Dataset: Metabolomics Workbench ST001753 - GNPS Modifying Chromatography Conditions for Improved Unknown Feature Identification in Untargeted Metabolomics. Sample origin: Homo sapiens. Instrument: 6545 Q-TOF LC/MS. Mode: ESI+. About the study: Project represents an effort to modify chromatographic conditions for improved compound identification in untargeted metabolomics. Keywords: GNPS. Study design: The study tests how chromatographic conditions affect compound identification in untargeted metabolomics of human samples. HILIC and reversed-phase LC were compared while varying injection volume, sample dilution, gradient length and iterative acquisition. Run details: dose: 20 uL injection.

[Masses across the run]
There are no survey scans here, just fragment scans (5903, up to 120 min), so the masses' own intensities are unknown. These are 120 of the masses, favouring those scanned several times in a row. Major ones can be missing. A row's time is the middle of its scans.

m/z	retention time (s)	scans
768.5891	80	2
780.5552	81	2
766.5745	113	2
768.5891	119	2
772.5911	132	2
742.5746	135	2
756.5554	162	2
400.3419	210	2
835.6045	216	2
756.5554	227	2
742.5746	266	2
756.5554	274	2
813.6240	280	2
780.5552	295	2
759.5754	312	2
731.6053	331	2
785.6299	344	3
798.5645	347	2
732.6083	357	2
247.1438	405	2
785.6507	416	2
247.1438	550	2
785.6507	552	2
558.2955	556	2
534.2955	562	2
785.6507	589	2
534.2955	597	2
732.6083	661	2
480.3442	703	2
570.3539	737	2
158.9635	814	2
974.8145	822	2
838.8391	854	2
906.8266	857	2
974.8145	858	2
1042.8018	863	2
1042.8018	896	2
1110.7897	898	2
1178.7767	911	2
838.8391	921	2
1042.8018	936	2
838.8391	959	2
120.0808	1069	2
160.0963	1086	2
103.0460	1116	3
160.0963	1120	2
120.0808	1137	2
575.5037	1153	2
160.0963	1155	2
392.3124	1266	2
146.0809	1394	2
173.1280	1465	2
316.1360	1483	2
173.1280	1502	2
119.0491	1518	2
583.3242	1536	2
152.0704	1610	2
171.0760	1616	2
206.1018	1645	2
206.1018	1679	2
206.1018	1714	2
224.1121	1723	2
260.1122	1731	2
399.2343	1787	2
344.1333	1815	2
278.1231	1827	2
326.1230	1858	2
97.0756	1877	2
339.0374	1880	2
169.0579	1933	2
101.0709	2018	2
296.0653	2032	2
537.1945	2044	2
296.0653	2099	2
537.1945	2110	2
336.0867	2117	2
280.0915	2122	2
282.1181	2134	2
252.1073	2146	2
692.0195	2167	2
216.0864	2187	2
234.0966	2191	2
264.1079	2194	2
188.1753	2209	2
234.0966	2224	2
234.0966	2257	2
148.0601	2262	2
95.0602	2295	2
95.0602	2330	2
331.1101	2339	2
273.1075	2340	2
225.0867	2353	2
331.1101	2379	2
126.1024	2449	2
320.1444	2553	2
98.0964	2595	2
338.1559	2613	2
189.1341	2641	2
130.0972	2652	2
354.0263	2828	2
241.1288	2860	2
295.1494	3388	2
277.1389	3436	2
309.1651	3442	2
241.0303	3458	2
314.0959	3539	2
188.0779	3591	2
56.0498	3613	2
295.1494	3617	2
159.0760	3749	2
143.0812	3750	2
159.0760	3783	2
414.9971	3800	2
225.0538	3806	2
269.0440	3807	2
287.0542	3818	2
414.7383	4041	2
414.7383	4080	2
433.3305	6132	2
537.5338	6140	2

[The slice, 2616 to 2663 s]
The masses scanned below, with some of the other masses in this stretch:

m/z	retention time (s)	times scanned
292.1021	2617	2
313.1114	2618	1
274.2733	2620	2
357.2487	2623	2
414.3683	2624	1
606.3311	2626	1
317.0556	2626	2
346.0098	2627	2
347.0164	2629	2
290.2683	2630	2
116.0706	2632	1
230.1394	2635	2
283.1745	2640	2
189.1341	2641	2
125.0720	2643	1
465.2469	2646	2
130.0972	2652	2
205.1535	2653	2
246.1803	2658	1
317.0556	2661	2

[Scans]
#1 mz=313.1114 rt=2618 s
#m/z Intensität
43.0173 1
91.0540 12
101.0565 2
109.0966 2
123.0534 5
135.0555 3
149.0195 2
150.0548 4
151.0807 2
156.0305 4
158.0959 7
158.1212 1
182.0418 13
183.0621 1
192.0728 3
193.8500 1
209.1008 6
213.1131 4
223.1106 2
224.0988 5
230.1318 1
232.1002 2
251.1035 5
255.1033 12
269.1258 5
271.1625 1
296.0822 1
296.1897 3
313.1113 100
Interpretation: By mass alone: 158.0959 C11H12N+, 91.0540 C7H7+, 43.0173 C2H3O+. Commonly read as 91.0540 (benzyl or tropylium), though other structures fit. Formula: undetermined. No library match.

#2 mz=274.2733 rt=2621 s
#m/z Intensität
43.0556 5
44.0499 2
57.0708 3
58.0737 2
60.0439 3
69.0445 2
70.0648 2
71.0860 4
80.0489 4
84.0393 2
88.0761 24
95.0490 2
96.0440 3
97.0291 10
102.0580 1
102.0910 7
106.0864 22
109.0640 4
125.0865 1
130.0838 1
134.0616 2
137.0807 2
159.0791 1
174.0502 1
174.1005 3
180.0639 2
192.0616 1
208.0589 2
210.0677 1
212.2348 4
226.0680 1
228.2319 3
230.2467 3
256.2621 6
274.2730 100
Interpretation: Tentatively Lauryldiethanolamine, CCCCCCCCCCCCN(CCO)CCO or a related isomer (C16H35NO2, [M+H]+).
Assigned peaks: 44.0499 = C2H6N+; 57.0708 = C4H9+; 60.0439 = C2H6NO+; 70.0648 = C4H8N+; 71.0860 = C5H11+; 88.0761 = C4H10NO+; 102.0910 = C5H12NO+; 106.0864 = C4H12NO2+; 228.2319 = C14H30NO+ (C2H6O lost); 230.2467 = C14H32NO+ (C2H4O lost); 256.2621 = C16H34NO+ (H2O lost); 274.2730 = C16H36NO2+ (precursor)

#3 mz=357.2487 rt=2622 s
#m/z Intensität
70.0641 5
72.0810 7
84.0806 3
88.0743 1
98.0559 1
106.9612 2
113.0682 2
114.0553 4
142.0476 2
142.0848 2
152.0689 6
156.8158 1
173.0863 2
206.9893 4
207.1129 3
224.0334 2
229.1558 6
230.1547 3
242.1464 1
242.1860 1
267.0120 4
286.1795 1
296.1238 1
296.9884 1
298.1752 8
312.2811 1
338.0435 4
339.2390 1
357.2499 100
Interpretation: Tentative composition C17H33N4O4+. The call may need more than this one scan.
Assigned peaks: 70.0641 = C4H8N+; 72.0810 = C4H10N+; 84.0806 = C5H10N+; 114.0553 = C5H8NO2+; 142.0476 = C4H6N4O2+•; 152.0689 = C6H8N4O+•; 229.1558 = C11H21N2O3+; 230.1547 = C15H20NO+; 242.1860 = C12H24N3O2+; 298.1752 = C14H24N3O4+ (C3H9N lost); 339.2390 = C17H31N4O3+ (H2O lost); 357.2499 = C17H33N4O4+ (precursor)

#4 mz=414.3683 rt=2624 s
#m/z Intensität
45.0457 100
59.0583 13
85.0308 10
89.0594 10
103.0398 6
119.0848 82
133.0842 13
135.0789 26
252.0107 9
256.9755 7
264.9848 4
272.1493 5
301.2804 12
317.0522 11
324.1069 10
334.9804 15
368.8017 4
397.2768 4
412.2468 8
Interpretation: By mass alone: 103.0398 C4H7O3+, 89.0594 C4H9O2+. Formula: undetermined. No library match.

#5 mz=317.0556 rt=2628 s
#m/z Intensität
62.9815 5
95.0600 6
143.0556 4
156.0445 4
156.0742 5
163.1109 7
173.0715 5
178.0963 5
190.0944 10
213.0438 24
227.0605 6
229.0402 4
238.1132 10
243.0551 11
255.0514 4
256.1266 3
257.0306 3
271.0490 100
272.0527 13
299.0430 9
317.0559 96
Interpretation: Neutral losses: CH2O2 to 271.0490, C2H2O3 to 243.0551. By mass alone: 95.0600 C5H7N2+. Tentative formulas, best first: C10H13N4O6S+ 0.14. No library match.

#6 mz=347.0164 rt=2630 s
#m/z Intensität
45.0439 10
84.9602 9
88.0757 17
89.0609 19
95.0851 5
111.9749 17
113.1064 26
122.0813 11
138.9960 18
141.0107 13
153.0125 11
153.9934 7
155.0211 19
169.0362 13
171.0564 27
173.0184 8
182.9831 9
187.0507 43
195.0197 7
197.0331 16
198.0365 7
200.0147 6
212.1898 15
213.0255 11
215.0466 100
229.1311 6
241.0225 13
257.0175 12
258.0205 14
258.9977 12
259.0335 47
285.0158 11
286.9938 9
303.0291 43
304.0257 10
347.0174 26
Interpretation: By mass alone: 122.0813 C4H12NO3+, 113.1064 C6H13N2+, 95.0851 C7H11+, 88.0757 C4H10NO+. Formula: undetermined. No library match.

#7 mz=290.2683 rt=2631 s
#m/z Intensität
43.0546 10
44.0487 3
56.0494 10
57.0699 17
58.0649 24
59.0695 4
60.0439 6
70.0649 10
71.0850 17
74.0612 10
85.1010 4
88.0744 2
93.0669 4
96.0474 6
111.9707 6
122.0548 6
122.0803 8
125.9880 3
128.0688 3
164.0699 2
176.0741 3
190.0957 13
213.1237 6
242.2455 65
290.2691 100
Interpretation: Ion C16H36NO3+, likely [M+H]+ of C16H35NO3; structure open.
Assigned peaks: 43.0546 = C3H7+; 44.0487 = C2H6N+; 56.0494 = C3H6N+; 57.0699 = C4H9+; 58.0649 = C3H8N+; 60.0439 = C2H6NO+; 70.0649 = C4H8N+; 71.0850 = C5H11+; 74.0612 = C3H8NO+; 85.1010 = C6H13+; 122.0803 = C4H12NO3+; 290.2691 = C16H36NO3+ (precursor)
Possible structures for C16H32O3 [M+NH4]+ (probability): hydroxyhexadecanoate, CCCCCCCCCCCCCCC(O)C(=O)O, p=0.07; 16-hydroxypalmitic acid, O=C(O)CCCCCCCCCCCCCCCO, p=0.03; not listed, p=0.90

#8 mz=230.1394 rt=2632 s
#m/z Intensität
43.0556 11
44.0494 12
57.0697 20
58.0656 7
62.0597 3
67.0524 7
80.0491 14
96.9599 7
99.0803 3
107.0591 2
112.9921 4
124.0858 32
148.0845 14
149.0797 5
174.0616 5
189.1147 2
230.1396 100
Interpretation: Tentative composition C12H16N5+. A better scan would help confirm this.
Assigned peaks: 44.0494 = C2H6N+; 57.0697 = C4H9+; 58.0656 = C3H8N+; 80.0491 = C5H6N+; 124.0858 = C6H10N3+; 189.1147 = C10H13N4+ (C2H3N lost); 230.1396 = C12H16N5+ (precursor)

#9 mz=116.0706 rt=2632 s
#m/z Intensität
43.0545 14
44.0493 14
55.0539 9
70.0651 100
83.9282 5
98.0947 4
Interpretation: Tentatively Proline, O=C(O)C1CCCN1 (C5H9NO2, [M+H]+).
Assigned peaks: 43.0545 = C3H7+ (C2H3NO2 lost); 44.0493 = C2H6N+ (C3H4O2 lost); 55.0539 = C4H7+ (CH3NO2 lost); 70.0651 = C4H8N+ (CH2O2 lost)
Possible structures for C5H9NO2 [M+H]+ (probability): Proline, O=C(O)C1CCCN1, p=0.52; not listed, p=0.48

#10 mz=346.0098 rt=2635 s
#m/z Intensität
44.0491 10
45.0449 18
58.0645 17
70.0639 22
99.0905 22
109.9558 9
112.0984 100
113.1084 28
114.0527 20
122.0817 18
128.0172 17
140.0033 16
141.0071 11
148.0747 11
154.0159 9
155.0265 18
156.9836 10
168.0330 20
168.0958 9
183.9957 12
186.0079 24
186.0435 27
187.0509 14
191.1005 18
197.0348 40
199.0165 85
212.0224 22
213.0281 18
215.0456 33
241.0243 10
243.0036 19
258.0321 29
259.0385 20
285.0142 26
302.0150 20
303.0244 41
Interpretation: By mass alone: 122.0817 C4H12NO3+, 113.1084 C6H13N2+, 99.0905 C5H11N2+, 70.0639 C4H8N+, 58.0645 C3H8N+, 44.0491 C2H6N+. Commonly read as 70.0639 (proline immonium), though other structures fit. Formula: undetermined. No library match.

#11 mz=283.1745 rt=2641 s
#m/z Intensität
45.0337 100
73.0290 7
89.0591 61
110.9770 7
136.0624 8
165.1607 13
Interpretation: Tentatively Hexaethylene glycol, OCCOCCOCCOCCOCCOCCO (C12H26O7, [M+H]+).
Assigned peaks: 45.0337 = C2H5O+; 73.0290 = C3H5O2+; 89.0591 = C4H9O2+
Possible structures for C12H26O7 [M+H]+ (probability): Hexaethylene glycol, OCCOCCOCCOCCOCCOCCO, p=0.67; not listed, p=0.33

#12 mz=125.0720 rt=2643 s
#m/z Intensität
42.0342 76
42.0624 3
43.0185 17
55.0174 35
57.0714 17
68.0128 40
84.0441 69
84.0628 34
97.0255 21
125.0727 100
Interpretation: By mass alone: 84.0441 C4H6NO+, 68.0128 C3H2NO+, 55.0174 C3H3O+, 43.0185 C2H3O+, 42.0342 C2H4N+. Commonly read as 84.0441 (glutamate or glutamine fragment), though other structures fit. Formula: undetermined. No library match.

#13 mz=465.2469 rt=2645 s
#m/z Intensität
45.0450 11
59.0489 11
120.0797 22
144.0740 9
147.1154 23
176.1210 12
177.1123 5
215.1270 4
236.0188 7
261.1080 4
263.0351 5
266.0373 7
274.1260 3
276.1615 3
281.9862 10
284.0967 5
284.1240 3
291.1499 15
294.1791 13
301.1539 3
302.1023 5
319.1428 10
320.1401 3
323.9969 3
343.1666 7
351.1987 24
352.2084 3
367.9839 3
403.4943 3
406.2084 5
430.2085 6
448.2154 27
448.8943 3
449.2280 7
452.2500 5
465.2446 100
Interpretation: Tentative composition C21H33N6O6+.
Assigned peaks: 59.0489 = C3H7O+; 120.0797 = C8H10N+; 215.1270 = C11H19O4+; 274.1260 = C10H18N4O5+•; 276.1615 = C19H20N2+•; 284.1240 = C12H18N3O5+; 291.1499 = C19H19N2O+; 301.1539 = C17H21N2O3+; 302.1023 = C16H16NO5+; 320.1401 = C19H18N3O2+; 343.1666 = C19H23N2O4+; 351.1987 = C12H27N6O6+; 406.2084 = C19H28N5O5+ (C2H5NO lost); 430.2085 = C21H28N5O5+ (H2O + NH3 lost); 449.2280 = C21H31N5O6+•; 465.2446 = C21H33N6O6+ (precursor)

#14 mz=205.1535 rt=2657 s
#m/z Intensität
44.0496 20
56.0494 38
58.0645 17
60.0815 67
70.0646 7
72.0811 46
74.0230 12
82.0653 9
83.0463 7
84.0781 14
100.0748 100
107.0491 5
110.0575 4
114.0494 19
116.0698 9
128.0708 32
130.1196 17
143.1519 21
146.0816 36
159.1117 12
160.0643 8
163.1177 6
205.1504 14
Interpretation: Tentative composition C9H21N2O3+.
Assigned peaks: 44.0496 = C2H6N+; 56.0494 = C3H6N+; 58.0645 = C3H8N+; 60.0815 = C3H10N+; 70.0646 = C4H8N+; 72.0811 = C4H10N+; 74.0230 = C2H4NO2+; 82.0653 = C5H8N+; 100.0748 = C5H10NO+; 107.0491 = C7H7O+; 116.0698 = C5H10NO2+ (C4H11NO lost); 128.0708 = C6H10NO2+; 146.0816 = C6H12NO3+ (C3H9N lost); 159.1117 = C7H15N2O2+ (C2H6O lost)

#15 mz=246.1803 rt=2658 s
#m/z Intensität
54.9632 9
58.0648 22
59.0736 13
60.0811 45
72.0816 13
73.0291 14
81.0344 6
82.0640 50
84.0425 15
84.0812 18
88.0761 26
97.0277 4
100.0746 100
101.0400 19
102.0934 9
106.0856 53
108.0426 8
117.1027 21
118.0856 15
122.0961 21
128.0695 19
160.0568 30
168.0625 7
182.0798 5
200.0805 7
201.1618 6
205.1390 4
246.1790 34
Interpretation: Tentative composition C11H24N3O3+. A better scan would help confirm this.
Assigned peaks: 58.0648 = C3H8N+; 60.0811 = C3H10N+; 72.0816 = C4H10N+; 73.0291 = C3H5O2+; 81.0344 = C5H5O+; 82.0640 = C5H8N+; 84.0812 = C5H10N+; 88.0761 = C4H10NO+; 100.0746 = C5H10NO+; 106.0856 = C4H12NO2+; 117.1027 = C5H13N2O+; 118.0856 = C5H12NO2+; 122.0961 = C8H12N+; 128.0695 = C6H10NO2+; 246.1790 = C11H24N3O3+ (precursor)

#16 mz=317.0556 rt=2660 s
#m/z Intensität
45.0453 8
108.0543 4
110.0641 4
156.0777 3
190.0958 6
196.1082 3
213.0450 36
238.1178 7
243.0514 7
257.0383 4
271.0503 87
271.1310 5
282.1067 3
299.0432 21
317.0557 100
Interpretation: Neutral losses: CH2O2 to 271.0503. Tentative formulas, best first: C13H14N2NaO4S+ 0.12. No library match.

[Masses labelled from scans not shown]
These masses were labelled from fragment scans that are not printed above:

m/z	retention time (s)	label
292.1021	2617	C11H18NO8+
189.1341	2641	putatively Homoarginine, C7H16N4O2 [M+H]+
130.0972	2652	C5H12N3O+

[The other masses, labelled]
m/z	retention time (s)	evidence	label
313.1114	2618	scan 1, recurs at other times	unlabelled (perhaps background, or a peak's tail)
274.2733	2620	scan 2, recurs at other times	tentatively Lauryldiethanolamine or an isomer, C16H35NO2 [M+H]+, usually a lab contaminant (perhaps background, or a peak's tail)
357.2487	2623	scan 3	tentatively C17H33N4O4+
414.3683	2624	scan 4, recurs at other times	unlabelled (perhaps background, or a peak's tail)
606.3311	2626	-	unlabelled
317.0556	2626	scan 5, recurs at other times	unlabelled (perhaps background, or a peak's tail)
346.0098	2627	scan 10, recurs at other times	unlabelled (perhaps background, or a peak's tail)
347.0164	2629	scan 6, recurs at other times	unlabelled (perhaps background, or a peak's tail)
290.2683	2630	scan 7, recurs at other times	probably C16H35NO3 [M+H]+ (perhaps background, or a peak's tail)
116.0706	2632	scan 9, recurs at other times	tentatively Proline, C5H9NO2 [M+H]+ (perhaps background, or a peak's tail)
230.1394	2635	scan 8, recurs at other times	tentatively C12H16N5+ (perhaps background, or a peak's tail)
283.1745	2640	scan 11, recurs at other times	tentatively Hexaethylene glycol, C12H26O7 [M+H]+, usually a lab contaminant (perhaps background, or a peak's tail)
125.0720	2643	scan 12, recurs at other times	unlabelled (perhaps background, or a peak's tail)
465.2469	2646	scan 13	tentatively C21H33N6O6+
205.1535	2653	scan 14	tentatively C9H21N2O3+
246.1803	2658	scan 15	tentatively C11H24N3O3+
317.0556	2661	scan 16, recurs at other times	unlabelled (perhaps background, or a peak's tail)